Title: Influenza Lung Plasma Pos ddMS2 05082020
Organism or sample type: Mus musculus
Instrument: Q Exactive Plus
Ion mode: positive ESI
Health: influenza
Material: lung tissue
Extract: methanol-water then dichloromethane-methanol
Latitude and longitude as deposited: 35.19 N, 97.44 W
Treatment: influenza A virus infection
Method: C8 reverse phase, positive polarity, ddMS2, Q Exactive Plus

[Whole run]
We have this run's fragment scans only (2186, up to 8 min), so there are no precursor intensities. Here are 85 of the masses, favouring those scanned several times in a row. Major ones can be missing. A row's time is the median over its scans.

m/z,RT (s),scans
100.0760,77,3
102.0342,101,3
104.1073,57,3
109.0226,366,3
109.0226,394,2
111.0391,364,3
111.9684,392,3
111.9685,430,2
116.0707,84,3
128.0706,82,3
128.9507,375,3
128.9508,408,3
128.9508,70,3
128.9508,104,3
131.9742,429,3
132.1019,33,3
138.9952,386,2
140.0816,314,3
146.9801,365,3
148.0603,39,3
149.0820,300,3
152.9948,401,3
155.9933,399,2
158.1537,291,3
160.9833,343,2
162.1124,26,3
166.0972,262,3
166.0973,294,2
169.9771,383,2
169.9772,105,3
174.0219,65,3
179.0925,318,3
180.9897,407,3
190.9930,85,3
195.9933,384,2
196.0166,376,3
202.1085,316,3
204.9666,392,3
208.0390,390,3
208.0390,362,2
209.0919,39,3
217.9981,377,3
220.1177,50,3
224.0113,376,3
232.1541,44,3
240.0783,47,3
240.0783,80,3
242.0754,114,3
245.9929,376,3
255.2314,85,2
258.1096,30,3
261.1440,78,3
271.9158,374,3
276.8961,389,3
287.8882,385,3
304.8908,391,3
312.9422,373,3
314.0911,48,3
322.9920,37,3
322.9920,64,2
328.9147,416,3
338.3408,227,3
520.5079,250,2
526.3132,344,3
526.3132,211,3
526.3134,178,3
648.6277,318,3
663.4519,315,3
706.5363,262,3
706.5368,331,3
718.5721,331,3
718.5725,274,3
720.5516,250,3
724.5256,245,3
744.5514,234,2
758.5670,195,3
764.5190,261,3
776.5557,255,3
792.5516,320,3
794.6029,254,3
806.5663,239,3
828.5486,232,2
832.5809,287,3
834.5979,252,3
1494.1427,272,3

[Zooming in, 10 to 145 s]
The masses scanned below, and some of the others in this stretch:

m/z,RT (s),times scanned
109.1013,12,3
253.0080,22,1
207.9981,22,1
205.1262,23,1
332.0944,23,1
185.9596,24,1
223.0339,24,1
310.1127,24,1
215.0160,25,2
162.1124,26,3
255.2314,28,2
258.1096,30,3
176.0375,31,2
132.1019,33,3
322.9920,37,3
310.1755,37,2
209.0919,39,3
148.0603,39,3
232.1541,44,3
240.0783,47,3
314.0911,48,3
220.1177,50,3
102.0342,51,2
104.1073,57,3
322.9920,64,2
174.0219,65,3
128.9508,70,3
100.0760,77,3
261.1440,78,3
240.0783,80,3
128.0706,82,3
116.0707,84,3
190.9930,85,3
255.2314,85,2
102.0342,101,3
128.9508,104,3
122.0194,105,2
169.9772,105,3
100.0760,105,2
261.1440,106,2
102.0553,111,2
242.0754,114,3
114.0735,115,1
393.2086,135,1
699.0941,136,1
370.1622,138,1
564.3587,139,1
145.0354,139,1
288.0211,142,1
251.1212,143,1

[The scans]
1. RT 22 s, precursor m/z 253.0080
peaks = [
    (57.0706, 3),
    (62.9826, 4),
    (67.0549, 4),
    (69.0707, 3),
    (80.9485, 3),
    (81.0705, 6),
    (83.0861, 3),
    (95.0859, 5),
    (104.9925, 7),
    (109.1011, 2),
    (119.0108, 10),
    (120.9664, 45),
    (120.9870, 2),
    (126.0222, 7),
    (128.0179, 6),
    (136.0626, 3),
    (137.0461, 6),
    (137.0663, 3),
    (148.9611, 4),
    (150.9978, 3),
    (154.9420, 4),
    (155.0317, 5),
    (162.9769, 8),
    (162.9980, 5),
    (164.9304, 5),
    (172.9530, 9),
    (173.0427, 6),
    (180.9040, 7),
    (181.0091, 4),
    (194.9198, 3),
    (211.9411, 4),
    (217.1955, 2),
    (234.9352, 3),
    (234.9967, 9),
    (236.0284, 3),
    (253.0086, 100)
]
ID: Likely formula C5H11O8P ([M+Na]+, ion C5H11NaO8P+).

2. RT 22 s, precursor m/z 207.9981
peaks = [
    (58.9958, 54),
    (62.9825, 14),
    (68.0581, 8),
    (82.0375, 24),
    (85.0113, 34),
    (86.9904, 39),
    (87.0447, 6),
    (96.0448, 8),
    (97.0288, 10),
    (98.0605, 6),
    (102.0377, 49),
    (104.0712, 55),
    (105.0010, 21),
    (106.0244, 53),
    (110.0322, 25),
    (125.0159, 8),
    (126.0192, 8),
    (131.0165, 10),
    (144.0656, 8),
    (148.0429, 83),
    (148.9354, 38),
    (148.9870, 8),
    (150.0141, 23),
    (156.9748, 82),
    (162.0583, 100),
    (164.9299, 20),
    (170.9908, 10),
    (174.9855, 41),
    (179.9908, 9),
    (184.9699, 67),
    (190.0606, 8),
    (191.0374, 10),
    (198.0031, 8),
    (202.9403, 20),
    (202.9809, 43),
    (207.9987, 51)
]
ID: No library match. No formula scored well.

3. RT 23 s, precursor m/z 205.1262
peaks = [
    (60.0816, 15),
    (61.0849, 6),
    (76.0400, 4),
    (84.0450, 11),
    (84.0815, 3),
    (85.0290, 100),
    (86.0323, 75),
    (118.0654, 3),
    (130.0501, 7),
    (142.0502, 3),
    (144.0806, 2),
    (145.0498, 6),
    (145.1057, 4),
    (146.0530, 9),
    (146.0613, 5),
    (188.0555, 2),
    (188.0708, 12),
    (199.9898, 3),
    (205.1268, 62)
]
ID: The ion is C9H18NO4+. The selected precursor is its M+1 isotope peak.

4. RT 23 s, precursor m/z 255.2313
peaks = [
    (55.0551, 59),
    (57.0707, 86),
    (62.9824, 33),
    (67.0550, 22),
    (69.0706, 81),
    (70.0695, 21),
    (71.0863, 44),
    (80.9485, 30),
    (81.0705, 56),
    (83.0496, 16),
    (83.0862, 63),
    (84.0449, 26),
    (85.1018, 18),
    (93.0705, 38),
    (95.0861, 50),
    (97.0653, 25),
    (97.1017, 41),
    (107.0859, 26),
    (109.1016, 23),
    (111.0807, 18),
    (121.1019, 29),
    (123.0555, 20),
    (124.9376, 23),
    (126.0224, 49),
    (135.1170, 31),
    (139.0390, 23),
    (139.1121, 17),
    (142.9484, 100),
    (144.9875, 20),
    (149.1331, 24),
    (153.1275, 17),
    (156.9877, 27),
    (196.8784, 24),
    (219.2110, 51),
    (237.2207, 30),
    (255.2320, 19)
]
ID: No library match. No formula scored well. Neutral losses: 2 H2O to 219.2110. Small ions: 109.1016 C8H13+, 97.1017 C7H13+, 97.0653 C6H9O+, 95.0861 C7H11+, 85.1018 C6H13+, 83.0862 C6H11+, 83.0496 C5H7O+, 81.0705 C6H9+, 71.0863 C5H11+, 69.0706 C5H9+, 67.0550 C5H7+, 57.0707 C4H9+, 55.0551 C4H7+.

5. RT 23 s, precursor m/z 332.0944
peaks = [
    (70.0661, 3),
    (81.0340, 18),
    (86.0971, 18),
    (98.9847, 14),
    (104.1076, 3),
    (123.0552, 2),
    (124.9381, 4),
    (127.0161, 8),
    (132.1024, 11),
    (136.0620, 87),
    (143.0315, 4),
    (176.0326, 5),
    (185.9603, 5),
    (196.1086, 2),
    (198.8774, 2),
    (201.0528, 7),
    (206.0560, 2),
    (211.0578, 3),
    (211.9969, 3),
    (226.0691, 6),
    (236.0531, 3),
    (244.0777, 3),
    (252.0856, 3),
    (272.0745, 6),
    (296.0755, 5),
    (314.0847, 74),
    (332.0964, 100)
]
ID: The ion is C11H19NNaO9+. Class: Organooxygen compounds.
Peaks:
332.0964 C11H19NNaO9+ (precursor)
314.0847 C11H17NNaO8+
272.0745 C9H15NNaO7+
226.0691 C8H13NNaO5+
143.0315 C4H8NaO4+
132.1024 C6H14NO2+
86.0971 C5H12N+
81.0340 C5H5O+

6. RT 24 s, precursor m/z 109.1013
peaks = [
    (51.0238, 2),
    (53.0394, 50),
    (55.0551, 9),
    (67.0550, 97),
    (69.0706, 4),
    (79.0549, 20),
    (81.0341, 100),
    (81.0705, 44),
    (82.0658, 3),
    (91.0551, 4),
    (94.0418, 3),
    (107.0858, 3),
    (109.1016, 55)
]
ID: The ion is C8H13+.
Peaks:
109.1016 C8H13+ (precursor)
81.0705 C6H9+
79.0549 C6H7+
67.0550 C5H7+
55.0551 C4H7+
53.0394 C4H5+

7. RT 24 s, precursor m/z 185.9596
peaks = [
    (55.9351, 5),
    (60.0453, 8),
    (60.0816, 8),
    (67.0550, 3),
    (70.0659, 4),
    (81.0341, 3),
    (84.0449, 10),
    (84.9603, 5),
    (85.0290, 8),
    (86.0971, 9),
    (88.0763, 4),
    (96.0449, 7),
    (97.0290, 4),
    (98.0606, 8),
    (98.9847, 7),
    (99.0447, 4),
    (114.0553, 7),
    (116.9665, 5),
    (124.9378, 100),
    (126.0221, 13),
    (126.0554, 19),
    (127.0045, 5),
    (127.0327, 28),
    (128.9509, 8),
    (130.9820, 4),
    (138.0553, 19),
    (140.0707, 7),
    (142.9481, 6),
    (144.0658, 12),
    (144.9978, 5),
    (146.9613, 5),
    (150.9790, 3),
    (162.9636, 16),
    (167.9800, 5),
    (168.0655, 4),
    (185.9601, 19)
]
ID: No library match. No formula scored well.

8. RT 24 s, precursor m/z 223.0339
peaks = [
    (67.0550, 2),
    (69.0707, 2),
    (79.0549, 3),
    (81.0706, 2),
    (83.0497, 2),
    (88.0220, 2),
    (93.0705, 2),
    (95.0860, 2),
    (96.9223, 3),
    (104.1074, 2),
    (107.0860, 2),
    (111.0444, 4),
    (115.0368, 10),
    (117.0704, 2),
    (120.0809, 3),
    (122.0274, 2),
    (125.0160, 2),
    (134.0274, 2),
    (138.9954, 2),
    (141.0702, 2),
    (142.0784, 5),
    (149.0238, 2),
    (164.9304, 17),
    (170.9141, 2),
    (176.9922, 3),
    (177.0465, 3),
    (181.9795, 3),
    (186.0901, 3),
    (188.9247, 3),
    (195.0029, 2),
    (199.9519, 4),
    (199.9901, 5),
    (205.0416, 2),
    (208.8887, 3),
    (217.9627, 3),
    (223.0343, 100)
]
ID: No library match. No formula scored well. Neutral losses: C2H6O to 176.9922.

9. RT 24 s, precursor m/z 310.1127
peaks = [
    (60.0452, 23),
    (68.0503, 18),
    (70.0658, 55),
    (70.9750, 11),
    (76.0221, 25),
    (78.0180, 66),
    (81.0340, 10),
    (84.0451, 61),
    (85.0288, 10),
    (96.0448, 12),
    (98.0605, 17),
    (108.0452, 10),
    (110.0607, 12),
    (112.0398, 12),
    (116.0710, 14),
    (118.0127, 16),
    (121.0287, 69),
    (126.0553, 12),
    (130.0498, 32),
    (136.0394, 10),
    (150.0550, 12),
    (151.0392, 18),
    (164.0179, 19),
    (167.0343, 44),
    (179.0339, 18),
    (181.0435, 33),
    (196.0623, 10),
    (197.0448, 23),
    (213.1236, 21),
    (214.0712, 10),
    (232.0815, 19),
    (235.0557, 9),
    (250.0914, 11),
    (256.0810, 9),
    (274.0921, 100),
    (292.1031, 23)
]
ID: Tentatively N-acetylneuraminate, CC(=O)NC1C(O)CC(O)(C(=O)O)OC1C(O)C(O)CO (C11H19NO9, [M+H]+). Class: Organooxygen compounds.
Peaks:
292.1031 C11H18NO8+
274.0921 C11H16NO7+
232.0815 C9H14NO6+
214.0712 C9H12NO5+
197.0448 C9H9O5+
179.0339 C9H7O4+
167.0343 C8H7O4+
151.0392 C8H7O3+
150.0550 C8H8NO2+
136.0394 C7H6NO2+
130.0498 C5H8NO3+
126.0553 C6H8NO2+
121.0287 C7H5O2+
116.0710 C5H10NO2+
112.0398 C5H6NO2+
110.0607 C6H8NO+
108.0452 C6H6NO+
98.0605 C5H8NO+
96.0448 C5H6NO+
85.0288 C4H5O2+
84.0451 C4H6NO+
81.0340 C5H5O+
78.0180 CH4NO3+
70.0658 C4H8N+
68.0503 C4H6N+
60.0452 C2H6NO+
Structure candidates for C11H19NO9 [M+H]+, most likely first:
N-acetylneuraminate, CC(=O)NC1C(O)CC(O)(C(=O)O)OC1C(O)C(O)CO 66%
Aceneuramic acid, CC(=O)NC(C(O)CC(=O)C(=O)O)C(O)C(O)C(O)CO 6%
something else 28%

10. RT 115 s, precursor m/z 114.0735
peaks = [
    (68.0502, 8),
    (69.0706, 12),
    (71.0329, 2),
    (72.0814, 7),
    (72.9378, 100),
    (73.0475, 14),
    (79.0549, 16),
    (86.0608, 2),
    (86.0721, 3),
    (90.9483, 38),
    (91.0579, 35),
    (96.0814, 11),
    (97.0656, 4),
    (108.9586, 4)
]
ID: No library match. No formula scored well.

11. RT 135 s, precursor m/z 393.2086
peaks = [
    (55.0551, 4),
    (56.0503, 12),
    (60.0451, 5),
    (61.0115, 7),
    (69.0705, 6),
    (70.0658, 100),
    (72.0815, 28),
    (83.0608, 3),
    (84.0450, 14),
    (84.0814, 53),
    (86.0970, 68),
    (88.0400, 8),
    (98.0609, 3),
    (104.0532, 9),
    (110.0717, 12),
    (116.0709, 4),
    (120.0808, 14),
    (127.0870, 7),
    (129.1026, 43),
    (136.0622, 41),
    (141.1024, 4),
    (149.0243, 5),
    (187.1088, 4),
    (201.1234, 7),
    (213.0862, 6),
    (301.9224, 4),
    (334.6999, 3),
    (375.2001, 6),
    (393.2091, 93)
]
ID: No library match. Tentative formulas, best first: C14H29N6O7+, score 0.52. If right, neutral C14H28N6O7, [M+H]+. If C14H29N6O7+: fragments: 375.2001 C14H27N6O6+, 201.1234 C9H17N2O3+, 149.0243 C8H5O3+, 141.1024 C7H13N2O+, 136.0622 C5H6N5+, 129.1026 C6H13N2O+, 127.0870 C6H11N2O+, 120.0808 C8H10N+, 110.0717 C5H8N3+, 88.0400 C3H6NO2+, 86.0970 C5H12N+, 84.0814 C5H10N+, 84.0450 C4H6NO+, 72.0815 C4H10N+, 70.0658 C4H8N+, 69.0705 C5H9+, 60.0451 C2H6NO+, 56.0503 C3H6N+, 55.0551 C4H7+.

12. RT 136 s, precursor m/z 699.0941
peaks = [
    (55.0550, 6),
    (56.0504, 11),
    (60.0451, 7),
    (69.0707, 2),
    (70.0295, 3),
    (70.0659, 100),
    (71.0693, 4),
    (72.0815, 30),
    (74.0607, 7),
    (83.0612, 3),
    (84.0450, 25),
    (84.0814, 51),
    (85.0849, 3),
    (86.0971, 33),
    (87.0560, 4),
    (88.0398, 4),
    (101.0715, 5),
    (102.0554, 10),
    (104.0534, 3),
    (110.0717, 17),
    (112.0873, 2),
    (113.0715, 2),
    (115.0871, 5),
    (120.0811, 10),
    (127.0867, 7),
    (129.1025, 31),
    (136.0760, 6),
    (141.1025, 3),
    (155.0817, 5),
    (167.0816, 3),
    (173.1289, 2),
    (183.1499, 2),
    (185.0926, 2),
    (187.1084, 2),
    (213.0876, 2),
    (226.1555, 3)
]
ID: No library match. No formula scored well. Small ions: 120.0811 C8H10N+, 110.0717 C5H8N3+, 102.0554 C4H8NO2+, 86.0971 C5H12N+, 84.0814 C5H10N+, 84.0450 C4H6NO+, 74.0607 C3H8NO+, 72.0815 C4H10N+, 70.0659 C4H8N+, 60.0451 C2H6NO+, 56.0504 C3H6N+, 55.0550 C4H7+.

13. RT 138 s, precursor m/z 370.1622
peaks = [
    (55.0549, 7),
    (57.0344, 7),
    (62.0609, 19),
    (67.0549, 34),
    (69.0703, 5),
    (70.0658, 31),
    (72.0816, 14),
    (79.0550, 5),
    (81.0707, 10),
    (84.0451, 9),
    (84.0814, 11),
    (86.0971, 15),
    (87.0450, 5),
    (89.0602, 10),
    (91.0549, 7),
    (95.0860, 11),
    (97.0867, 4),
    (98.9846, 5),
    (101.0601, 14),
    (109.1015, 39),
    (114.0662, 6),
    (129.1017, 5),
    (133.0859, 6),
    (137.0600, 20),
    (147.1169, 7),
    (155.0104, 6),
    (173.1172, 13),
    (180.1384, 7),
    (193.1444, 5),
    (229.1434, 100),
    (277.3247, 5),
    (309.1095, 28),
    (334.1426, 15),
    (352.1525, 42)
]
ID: Tentatively the lipid LPE 9:1;O (C14H28NO8P, [M+H]+).
Peaks:
352.1525 C14H27NO7P+
334.1426 C14H25NO6P+
229.1434 C12H21O4+
193.1444 C9H21O4+
180.1384 C11H18NO+
173.1172 C9H17O3+
155.0104 C3H8O5P+
147.1169 C11H15+
137.0600 C8H9O2+
133.0859 C6H13O3+
109.1015 C8H13+
101.0601 C5H9O2+
98.9846 H4O4P+
95.0860 C7H11+
91.0549 C7H7+
89.0602 C4H9O2+
87.0450 C4H7O2+
86.0971 C5H12N+
84.0814 C5H10N+
84.0451 C4H6NO+
81.0707 C6H9+
79.0550 C6H7+
72.0816 C4H10N+
70.0658 C4H8N+
69.0703 C5H9+
67.0549 C5H7+
62.0609 C2H8NO+
57.0344 C3H5O+
55.0549 C4H7+

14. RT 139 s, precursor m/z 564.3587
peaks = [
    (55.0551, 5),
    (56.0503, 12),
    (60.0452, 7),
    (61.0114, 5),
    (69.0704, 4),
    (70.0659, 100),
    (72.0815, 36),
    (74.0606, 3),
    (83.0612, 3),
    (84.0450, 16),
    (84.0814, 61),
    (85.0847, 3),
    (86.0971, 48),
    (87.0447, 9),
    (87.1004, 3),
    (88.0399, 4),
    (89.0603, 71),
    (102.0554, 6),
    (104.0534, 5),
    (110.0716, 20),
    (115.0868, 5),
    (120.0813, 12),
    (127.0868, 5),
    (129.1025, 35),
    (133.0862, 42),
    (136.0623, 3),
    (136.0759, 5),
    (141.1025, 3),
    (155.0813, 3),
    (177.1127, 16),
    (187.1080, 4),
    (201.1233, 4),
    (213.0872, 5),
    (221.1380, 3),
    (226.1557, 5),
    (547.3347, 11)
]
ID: The ion is C24H54NO13+. Class: Organooxygen compounds. A better scan would help confirm this.
Peaks:
547.3347 C24H51O13+
177.1127 C8H17O4+
133.0862 C6H13O3+
89.0603 C4H9O2+
87.0447 C4H7O2+
55.0551 C4H7+

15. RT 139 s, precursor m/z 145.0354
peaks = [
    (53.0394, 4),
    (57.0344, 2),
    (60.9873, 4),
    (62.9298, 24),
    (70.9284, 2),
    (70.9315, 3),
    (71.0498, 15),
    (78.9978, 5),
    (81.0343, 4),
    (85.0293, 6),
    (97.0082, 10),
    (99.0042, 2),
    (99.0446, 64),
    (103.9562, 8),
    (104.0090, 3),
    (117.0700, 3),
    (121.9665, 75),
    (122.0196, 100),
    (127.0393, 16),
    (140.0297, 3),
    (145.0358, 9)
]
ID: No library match. No formula scored well.

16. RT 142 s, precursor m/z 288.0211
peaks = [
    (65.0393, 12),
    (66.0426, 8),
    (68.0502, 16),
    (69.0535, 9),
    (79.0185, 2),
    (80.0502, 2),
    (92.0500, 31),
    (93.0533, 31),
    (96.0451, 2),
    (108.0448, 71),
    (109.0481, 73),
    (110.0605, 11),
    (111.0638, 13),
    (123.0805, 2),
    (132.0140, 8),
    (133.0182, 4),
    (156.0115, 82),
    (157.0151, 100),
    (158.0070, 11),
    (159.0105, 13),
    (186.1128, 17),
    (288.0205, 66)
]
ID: The ion is C10H11ClN3O3S+.
Peaks:
288.0205 C10H11ClN3O3S+ (precursor)
159.0105 C4H5N3O2S+•
156.0115 C6H6NO2S+
110.0605 C6H8NO+
108.0448 C6H6NO+
92.0500 C6H6N+
68.0502 C4H6N+
65.0393 C5H5+

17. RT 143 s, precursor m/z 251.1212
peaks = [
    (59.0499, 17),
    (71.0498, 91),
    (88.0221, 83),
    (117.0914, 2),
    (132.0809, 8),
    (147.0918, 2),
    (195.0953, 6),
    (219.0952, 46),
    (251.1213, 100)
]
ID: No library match. Tentative formulas, best first: C13H19N2OS+, score 0.70. If right, neutral C13H18N2OS, [M+H]+. If C13H19N2OS+: fragments: 219.0952 C12H15N2S+, 195.0953 C10H15N2S+, 132.0809 C9H10N+, 88.0221 C3H6NS+, 71.0498 C4H7O+, 59.0499 C3H7O+.

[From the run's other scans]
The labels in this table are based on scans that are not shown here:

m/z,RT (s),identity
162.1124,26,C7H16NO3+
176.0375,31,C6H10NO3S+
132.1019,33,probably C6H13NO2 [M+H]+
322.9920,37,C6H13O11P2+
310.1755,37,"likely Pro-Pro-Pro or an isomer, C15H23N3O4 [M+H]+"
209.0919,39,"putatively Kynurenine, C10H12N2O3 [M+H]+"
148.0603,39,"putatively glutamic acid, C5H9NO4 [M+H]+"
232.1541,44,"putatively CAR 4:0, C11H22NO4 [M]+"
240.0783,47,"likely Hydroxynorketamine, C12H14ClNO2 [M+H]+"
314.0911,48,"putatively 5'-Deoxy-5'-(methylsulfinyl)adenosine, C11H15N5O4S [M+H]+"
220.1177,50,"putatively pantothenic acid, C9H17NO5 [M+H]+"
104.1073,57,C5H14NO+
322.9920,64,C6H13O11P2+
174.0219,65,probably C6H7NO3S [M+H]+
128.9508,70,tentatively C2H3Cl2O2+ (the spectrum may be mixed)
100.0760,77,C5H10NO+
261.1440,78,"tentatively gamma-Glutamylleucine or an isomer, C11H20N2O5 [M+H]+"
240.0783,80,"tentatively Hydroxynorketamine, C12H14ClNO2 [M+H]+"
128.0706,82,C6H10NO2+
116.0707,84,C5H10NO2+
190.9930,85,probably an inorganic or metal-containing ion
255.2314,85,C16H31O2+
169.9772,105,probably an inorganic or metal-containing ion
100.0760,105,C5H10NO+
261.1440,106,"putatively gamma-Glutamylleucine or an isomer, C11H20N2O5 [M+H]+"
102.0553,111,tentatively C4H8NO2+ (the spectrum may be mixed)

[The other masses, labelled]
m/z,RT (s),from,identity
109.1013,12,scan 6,C8H13+
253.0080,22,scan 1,probably C5H11O8P [M+Na]+
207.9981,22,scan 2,unknown
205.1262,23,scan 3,perhaps an isotope peak of C9H18NO4+
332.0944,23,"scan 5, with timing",probably [M+Na]+ of the molecule that gives 310.1127 (tentatively N-acetylneuraminate)
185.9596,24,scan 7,unknown
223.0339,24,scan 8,unknown
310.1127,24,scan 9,"tentatively N-acetylneuraminate, C11H19NO9 [M+H]+"
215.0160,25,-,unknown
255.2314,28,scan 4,unknown
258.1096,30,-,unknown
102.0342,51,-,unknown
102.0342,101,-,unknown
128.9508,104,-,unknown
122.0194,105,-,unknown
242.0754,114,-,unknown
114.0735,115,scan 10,unknown
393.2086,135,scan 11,unknown
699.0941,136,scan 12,unknown
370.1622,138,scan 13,"tentatively LPE 9:1;O, C14H28NO8P [M+H]+"
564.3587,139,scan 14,probably C24H54NO13+
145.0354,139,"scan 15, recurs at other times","unknown (perhaps background, or a peak's tail)"
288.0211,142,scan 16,C10H11ClN3O3S+
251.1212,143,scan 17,unknown

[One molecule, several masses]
- At 24 s, 2 masses probably come from one molecule, tentatively N-acetylneuraminate (C11H19NO9): 310.1127 [M+H]+ and 332.0944 [M+Na]+.